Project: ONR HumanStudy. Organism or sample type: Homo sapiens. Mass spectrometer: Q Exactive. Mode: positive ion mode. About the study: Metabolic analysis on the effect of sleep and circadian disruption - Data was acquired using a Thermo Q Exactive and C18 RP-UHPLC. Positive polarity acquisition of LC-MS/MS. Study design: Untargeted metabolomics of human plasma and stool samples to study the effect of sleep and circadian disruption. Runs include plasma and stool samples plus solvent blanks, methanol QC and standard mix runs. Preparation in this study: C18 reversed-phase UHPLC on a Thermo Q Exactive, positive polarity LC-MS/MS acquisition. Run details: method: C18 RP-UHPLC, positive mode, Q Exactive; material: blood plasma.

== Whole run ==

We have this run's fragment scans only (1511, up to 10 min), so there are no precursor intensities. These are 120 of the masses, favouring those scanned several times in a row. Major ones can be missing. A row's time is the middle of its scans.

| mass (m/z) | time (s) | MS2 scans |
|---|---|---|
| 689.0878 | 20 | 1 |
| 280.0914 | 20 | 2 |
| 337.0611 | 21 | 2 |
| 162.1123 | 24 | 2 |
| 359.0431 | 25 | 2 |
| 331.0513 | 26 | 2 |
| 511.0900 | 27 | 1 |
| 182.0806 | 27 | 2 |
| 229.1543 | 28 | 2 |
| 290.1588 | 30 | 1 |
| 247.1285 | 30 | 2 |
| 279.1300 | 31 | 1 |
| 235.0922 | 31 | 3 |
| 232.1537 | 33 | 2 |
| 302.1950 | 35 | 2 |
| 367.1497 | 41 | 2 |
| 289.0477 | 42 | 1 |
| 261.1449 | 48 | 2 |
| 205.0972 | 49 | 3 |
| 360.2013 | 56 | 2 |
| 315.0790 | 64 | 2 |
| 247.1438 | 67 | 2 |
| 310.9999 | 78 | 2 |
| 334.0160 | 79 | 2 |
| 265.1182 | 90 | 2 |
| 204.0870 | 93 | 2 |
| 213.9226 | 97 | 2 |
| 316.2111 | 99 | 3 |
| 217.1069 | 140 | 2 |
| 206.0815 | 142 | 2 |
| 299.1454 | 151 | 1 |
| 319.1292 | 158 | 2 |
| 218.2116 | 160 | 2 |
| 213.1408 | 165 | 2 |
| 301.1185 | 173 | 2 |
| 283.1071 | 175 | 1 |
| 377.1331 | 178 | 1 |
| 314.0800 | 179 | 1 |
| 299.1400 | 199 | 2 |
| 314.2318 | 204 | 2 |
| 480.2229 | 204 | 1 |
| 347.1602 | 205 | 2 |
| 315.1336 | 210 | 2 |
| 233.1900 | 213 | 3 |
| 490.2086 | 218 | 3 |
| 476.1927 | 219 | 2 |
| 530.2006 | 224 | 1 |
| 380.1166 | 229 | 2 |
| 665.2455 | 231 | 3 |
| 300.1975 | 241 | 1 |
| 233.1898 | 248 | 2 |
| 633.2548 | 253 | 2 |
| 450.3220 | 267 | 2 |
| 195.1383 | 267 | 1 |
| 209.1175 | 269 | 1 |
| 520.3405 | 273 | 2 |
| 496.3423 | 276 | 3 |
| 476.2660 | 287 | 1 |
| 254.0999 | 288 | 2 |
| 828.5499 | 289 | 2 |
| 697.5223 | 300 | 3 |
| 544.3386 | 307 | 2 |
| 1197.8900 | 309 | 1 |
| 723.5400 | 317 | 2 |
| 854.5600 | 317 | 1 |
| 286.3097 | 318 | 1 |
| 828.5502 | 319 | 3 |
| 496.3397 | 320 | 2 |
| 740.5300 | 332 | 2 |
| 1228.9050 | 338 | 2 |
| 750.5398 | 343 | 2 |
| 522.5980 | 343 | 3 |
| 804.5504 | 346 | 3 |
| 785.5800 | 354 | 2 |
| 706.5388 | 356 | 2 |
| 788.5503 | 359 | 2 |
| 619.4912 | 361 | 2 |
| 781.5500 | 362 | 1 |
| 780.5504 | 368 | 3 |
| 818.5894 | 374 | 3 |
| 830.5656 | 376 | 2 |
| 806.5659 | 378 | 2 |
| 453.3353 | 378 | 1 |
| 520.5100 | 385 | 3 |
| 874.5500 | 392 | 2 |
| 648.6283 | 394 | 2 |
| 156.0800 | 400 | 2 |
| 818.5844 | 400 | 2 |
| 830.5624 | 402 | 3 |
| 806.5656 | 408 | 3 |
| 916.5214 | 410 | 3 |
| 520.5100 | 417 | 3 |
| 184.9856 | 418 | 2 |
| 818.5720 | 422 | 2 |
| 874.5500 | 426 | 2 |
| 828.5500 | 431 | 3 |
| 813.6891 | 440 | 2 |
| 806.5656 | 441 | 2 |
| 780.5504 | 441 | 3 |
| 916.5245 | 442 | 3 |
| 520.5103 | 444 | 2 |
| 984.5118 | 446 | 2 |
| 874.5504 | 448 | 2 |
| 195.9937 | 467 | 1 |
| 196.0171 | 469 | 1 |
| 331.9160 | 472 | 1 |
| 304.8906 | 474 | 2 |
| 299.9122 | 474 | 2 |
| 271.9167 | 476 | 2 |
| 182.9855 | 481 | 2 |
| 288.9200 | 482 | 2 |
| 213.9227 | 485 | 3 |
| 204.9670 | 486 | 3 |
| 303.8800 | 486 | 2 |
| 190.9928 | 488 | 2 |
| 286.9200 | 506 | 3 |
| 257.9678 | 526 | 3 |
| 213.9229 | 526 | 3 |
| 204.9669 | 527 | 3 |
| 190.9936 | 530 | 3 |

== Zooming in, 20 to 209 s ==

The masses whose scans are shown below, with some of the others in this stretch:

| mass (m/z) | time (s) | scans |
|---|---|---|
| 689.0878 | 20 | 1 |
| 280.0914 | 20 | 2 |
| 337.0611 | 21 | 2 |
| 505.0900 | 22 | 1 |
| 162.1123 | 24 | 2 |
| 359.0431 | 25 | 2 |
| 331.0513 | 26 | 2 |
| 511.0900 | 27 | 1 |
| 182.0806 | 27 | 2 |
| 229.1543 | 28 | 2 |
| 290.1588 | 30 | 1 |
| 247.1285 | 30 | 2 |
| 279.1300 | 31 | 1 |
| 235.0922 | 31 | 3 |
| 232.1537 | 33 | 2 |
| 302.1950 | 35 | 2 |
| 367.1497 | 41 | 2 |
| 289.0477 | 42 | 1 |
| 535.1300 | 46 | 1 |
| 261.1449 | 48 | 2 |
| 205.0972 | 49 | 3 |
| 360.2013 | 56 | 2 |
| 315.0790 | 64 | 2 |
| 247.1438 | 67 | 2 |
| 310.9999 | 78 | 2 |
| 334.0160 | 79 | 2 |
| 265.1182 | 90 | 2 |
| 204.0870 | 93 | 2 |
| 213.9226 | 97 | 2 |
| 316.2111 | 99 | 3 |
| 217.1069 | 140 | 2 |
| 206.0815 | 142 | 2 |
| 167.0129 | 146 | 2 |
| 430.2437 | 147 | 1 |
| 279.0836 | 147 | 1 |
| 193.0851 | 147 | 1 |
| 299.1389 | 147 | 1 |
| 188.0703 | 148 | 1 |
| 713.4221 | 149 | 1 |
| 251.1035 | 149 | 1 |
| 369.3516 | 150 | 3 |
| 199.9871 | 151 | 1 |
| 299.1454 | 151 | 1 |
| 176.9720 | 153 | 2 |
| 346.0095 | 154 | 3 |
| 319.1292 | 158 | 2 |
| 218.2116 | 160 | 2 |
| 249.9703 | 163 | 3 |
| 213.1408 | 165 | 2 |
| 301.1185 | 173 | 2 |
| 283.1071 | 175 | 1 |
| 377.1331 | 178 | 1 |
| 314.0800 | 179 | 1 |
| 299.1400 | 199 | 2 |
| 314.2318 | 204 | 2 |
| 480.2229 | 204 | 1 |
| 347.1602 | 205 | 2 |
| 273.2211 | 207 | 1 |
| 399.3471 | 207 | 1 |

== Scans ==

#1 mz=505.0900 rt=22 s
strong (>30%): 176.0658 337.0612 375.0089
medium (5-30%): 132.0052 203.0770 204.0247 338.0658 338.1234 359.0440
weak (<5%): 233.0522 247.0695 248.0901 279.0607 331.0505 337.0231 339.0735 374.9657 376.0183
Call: Not annotated.

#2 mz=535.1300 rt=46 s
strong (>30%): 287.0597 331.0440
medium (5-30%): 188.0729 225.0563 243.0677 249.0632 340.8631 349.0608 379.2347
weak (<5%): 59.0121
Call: Tentative formulas, best first: C18H29N2NaO13P+ 0.10.

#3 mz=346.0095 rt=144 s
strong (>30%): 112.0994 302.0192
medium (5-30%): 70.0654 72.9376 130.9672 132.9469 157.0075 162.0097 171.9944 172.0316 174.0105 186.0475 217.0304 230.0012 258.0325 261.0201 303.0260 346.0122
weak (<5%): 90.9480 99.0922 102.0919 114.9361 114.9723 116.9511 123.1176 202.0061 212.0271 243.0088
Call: Likely iron adduct ion: FeC10H14N2O8+. A better scan would help confirm this. Confidence 0.70.

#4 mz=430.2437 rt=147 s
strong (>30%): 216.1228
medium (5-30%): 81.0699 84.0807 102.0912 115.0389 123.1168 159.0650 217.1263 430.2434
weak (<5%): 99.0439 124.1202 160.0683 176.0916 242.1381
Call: Likely COC(=O)CCC(=O)OCCN1C(C)(C)CC(OC(=O)CCC(=O)OC)CC1(C)C (C21H35NO8, [M+H]+). Confidence 0.78. Likely class: Carboxylic acids and derivatives.
Possible structures for C21H35NO8 [M+H]+ (probability): COC(=O)CCC(=O)OCCN1C(C)(C)CC(OC(=O)CCC(=O)OC)CC1(C)C (78%); none of these (22%)
Peak assignments: 430.2434: C21H36NO8+ (precursor); 242.1381: C12H20NO4+; 216.1228: C10H18NO4+; 176.0916: C7H14NO4+; 159.0650: C7H11O4+; 123.1168: C9H15+; 115.0389: C5H7O3+; 102.0912: C5H12NO+; 99.0439: C5H7O2+; 84.0807: C5H10N+ tetrahydropyridinium (piperidine type); 81.0699: C6H9+

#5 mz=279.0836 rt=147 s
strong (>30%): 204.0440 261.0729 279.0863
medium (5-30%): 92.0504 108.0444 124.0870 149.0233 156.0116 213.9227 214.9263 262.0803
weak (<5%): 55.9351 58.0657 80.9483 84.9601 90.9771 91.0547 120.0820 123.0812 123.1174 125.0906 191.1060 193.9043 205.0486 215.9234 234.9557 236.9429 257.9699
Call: Mass differences fit H2O to 261.0729. Fragments with one fitting formula: 124.0870 C6H10N3+, 108.0444 C6H6NO+.

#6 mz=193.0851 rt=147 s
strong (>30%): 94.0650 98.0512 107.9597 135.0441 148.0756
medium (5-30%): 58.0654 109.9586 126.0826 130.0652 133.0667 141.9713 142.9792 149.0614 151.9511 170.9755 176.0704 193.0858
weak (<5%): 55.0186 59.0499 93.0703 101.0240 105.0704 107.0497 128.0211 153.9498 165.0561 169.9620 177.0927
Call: Ion formula C11H13O3+; adduct and structure open. May be an in-source fragment. Much of the strong signal is not assigned to this ion.

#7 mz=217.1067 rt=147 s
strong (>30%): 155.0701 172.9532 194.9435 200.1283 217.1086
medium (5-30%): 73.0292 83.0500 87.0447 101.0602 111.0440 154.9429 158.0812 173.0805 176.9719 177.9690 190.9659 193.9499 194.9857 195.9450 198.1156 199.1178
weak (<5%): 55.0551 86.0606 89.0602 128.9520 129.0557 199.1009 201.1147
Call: Fragments with one fitting formula: 158.0812 C7H12NO3+, 111.0440 C6H7O2+, 101.0602 C5H9O2+, 87.0447 C4H7O2+, 73.0292 C3H5O2+.

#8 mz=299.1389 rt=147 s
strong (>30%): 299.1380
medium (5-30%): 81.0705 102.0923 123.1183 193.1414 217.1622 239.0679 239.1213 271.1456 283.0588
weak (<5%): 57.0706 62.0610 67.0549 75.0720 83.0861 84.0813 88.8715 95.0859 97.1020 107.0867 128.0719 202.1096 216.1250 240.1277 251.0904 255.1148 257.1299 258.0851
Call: Tentative composition C17H19N2O3+. A better scan would help confirm this.

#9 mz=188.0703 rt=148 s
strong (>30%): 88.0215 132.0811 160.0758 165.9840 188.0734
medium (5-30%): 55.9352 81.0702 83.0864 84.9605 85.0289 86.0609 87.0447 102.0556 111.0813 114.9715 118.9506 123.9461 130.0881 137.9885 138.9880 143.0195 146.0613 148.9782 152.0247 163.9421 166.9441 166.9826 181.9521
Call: Tentative composition C11H10NO2+.

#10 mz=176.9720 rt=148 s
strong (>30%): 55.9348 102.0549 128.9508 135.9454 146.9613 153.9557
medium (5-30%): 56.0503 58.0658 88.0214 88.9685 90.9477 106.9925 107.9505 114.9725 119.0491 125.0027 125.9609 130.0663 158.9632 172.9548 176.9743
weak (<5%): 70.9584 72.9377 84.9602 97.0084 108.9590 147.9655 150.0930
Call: Likely inorganic or metal-containing ion. Confidence 0.80.

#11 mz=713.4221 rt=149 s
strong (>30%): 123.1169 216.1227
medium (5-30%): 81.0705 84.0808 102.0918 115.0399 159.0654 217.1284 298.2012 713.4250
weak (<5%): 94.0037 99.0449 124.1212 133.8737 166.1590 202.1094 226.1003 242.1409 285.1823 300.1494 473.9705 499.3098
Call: Tentative composition C36H61N2O12+. Confidence 0.67.
Peak assignments: 713.4250: C36H61N2O12+ (precursor); 499.3098: C23H47O11+; 298.2012: C16H28NO4+; 216.1227: C10H18NO4+; 159.0654: C7H11O4+; 123.1169: C9H15+; 115.0399: C5H7O3+; 102.0918: C5H12NO+; 84.0808: C5H10N+; 81.0705: C6H9+

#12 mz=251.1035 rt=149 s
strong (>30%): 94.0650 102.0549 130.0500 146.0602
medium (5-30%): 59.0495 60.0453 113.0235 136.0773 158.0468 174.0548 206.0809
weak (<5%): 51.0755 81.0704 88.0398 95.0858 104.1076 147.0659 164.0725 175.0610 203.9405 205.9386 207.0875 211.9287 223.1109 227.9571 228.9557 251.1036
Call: [M+H]+ of C12H14N2O4; a weak lead is methyl 4-(2-aminophenyl)-2-formamido-4-oxobutanoate, COC(=O)C(CC(=O)c1ccccc1N)NC=O or something close to it. Confidence 0.51. Likely class: Carboxylic acids and derivatives.
Possible structures for C12H14N2O4 [M+H]+ (probability): methyl 4-(2-aminophenyl)-2-formamido-4-oxobutanoate, COC(=O)C(CC(=O)c1ccccc1N)NC=O (34%); none of these (66%)
Peak assignments: 251.1036: C12H15N2O4+ (precursor); 206.0809: C11H12NO3+ (CH3NO lost); 174.0548: C10H8NO2+ (C2H7NO2 lost); 158.0468: C9H6N2O+•; 146.0602: C9H8NO+; 130.0500: C5H8NO3+; 113.0235: C5H5O3+; 102.0549: C4H8NO2+; 94.0650: C6H8N+; 88.0398: C3H6NO2+; 60.0453: C2H6NO+; 59.0495: C3H7O+

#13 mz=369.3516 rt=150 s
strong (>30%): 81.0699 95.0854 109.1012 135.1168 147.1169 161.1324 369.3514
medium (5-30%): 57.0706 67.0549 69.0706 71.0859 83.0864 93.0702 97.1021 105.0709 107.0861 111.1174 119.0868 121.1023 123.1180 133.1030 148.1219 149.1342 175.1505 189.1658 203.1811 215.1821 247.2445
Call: Ion formula C27H45+; adduct and structure open. Confidence 0.98. Likely class: Steroids and steroid derivatives. A better scan would help confirm this.
Peak assignments: 369.3514: C27H45+ (precursor); 161.1324: C12H17+; 147.1169: C11H15+; 135.1168: C10H15+; 111.1174: C8H15+; 109.1012: C8H13+; 107.0861: C8H11+; 97.1021: C7H13+; 95.0854: C7H11+; 93.0702: C7H9+; 83.0864: C6H11+; 81.0699: C6H9+; 71.0859: C5H11+; 69.0706: C5H9+; 67.0549: C5H7+; 57.0706: C4H9+

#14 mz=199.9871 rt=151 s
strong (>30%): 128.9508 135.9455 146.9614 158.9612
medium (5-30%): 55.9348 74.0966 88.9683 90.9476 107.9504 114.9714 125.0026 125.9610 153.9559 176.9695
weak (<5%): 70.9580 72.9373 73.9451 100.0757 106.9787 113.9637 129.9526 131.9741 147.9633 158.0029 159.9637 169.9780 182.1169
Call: Likely inorganic or metal-containing ion. Confidence 0.80.

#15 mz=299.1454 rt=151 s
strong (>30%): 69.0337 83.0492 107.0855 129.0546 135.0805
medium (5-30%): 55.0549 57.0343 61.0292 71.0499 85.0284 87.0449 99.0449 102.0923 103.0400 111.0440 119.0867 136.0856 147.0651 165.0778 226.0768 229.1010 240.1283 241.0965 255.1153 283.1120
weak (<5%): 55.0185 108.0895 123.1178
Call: Tentative formulas, best first: C10H23N2O8+ 0.17. Fragments with one fitting formula: 135.0805 C9H11O+, 129.0546 C6H9O3+, 107.0855 C8H11+, 99.0449 C5H7O2+, 85.0284 C4H5O2+, 83.0492 C5H7O+, 71.0499 C4H7O+, 69.0337 C4H5O+, 61.0292 C2H5O2+, 57.0343 C3H5O+, 55.0549 C4H7+.

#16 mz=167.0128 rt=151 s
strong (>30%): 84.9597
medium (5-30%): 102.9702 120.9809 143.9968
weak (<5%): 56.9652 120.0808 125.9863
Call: Likely inorganic or metal-containing ion. Confidence 0.80.

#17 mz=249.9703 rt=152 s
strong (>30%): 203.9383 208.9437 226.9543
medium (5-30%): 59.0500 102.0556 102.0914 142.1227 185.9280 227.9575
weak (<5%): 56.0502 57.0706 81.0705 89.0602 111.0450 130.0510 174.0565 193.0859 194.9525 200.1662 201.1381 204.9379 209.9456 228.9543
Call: Likely inorganic or metal-containing ion. Confidence 0.80.

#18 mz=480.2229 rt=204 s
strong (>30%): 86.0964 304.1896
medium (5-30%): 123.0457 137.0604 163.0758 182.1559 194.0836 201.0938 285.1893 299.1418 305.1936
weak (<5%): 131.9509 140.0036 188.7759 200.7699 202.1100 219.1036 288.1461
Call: Mass differences fit C6H8O6 to 304.1896. Fragments with one fitting formula: 137.0604 C8H9O2+, 86.0964 C5H12N+. Often a marker: 86.0964 (leucine or isoleucine immonium); isomers are possible.

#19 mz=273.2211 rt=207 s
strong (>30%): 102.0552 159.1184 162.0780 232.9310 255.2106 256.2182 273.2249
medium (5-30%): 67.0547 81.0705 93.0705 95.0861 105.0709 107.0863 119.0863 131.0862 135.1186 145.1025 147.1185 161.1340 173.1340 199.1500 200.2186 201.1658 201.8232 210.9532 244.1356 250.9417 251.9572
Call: Ion formula C19H29O+; adduct and structure open.

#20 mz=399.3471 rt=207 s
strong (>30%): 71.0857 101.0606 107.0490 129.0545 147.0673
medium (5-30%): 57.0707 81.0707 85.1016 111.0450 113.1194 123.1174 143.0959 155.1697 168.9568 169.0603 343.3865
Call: Likely formula C24H46O4 ([M+H]+, ion C24H47O4+). Confidence 0.70. Likely class: Fatty Acyls.
Possible structures for C24H46O4 [M+H]+ (probability): bis(7-methyloctyl) hexanedioate, CC(C)CCCCCCOC(=O)CCCCC(=O)OCCCCCCC(C)C (8%); Dilauroyl peroxide, CCCCCCCCCCCC(=O)OOC(=O)CCCCCCCCCCC (5%); bis(2-ethylheptyl) hexanedioate, CCCCCC(CC)COC(=O)CCCCC(=O)OCC(CC)CCCCC (in silico) (5%); 1-O-[(3R)-3-ethylheptyl] 6-O-(3-propylhexyl) hexanedioate, CCCCC(CC)CCOC(=O)CCCCC(=O)OCCC(CCC)CCC (4%); none of these (78%)
Peak assignments: 129.0545: C6H9O3+; 123.1174: C9H15+; 111.0450: C6H7O2+; 107.0490: C7H7O+; 101.0606: C5H9O2+; 85.1016: C6H13+; 81.0707: C6H9+; 71.0857: C5H11+; 57.0707: C4H9+

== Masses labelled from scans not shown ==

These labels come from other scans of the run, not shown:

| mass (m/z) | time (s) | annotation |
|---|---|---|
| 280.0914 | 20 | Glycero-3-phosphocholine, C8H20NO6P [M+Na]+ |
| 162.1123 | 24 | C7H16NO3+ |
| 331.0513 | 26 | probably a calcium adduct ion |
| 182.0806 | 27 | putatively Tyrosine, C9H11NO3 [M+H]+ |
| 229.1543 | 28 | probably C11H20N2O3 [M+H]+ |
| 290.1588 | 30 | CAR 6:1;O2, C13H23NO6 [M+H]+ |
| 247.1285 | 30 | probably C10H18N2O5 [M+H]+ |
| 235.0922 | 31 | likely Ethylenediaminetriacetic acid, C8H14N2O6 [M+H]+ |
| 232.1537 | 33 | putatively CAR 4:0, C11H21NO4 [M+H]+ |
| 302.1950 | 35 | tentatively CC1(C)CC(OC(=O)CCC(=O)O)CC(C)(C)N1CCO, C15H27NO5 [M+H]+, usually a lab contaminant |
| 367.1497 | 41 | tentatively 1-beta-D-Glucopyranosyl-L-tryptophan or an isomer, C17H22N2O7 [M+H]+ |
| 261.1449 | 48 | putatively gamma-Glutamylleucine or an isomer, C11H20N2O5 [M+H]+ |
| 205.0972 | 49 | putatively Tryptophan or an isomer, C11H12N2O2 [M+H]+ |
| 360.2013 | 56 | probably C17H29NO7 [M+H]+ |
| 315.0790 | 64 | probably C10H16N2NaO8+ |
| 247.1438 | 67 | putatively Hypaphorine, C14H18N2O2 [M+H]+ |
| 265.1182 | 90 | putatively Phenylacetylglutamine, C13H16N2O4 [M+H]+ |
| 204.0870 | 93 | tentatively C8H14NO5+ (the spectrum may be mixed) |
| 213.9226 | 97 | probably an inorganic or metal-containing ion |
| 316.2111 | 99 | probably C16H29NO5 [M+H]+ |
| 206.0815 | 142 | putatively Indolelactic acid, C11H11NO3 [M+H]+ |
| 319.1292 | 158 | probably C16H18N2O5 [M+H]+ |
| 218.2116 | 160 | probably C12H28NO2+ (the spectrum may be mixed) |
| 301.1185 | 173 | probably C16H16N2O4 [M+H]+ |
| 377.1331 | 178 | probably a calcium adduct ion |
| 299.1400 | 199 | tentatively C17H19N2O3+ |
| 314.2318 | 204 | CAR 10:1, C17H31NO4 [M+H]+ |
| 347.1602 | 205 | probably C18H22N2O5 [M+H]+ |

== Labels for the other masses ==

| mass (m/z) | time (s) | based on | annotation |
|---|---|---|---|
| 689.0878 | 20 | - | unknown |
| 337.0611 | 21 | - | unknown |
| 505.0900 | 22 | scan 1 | unknown |
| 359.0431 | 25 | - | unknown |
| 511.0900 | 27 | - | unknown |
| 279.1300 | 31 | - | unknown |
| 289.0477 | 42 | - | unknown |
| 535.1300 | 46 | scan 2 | unknown |
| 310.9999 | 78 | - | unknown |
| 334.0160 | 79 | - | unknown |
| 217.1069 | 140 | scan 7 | unknown |
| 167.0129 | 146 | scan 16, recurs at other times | probably an inorganic or metal-containing ion (perhaps background, or a peak's tail) |
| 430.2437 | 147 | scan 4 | likely COC(=O)CCC(=O)OCCN1C(C)(C)CC(OC(=O)CCC(=O)OC)CC1(C)C, C21H35NO8 [M+H]+, usually a lab contaminant |
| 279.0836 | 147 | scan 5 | unknown |
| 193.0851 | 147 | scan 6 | probably C11H13O3+ (the spectrum may be mixed) |
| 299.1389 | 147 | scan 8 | tentatively C17H19N2O3+ |
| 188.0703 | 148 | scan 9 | tentatively C11H10NO2+ |
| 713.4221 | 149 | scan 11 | tentatively C36H61N2O12+ |
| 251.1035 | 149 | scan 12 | tentatively methyl 4-(2-aminophenyl)-2-formamido-4-oxobutanoate or an isomer, C12H14N2O4 [M+H]+ |
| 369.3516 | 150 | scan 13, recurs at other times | probably C27H45+ (perhaps background, or a peak's tail) |
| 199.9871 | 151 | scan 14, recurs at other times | probably an inorganic or metal-containing ion (perhaps background, or a peak's tail) |
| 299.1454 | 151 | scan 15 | unknown |
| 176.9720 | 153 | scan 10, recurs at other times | probably an inorganic or metal-containing ion (perhaps background, or a peak's tail) |
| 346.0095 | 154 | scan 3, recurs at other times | probably an iron adduct ion (perhaps background, or a peak's tail) |
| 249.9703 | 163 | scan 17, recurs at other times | probably an inorganic or metal-containing ion (perhaps background, or a peak's tail) |
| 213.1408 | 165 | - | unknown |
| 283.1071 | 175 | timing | probably [M+H-H2O]+ of the molecule that gives 301.1185 (C16H16N2O4) |
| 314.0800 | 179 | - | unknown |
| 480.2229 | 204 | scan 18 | unknown |
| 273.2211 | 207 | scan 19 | probably C19H29O+ |
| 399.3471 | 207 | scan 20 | probably C24H46O4 [M+H]+ |

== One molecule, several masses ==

- At 173 s, 2 masses probably come from one molecule, C16H16N2O4: 301.1185 [M+H]+ and 283.1071 [M+H-H2O]+.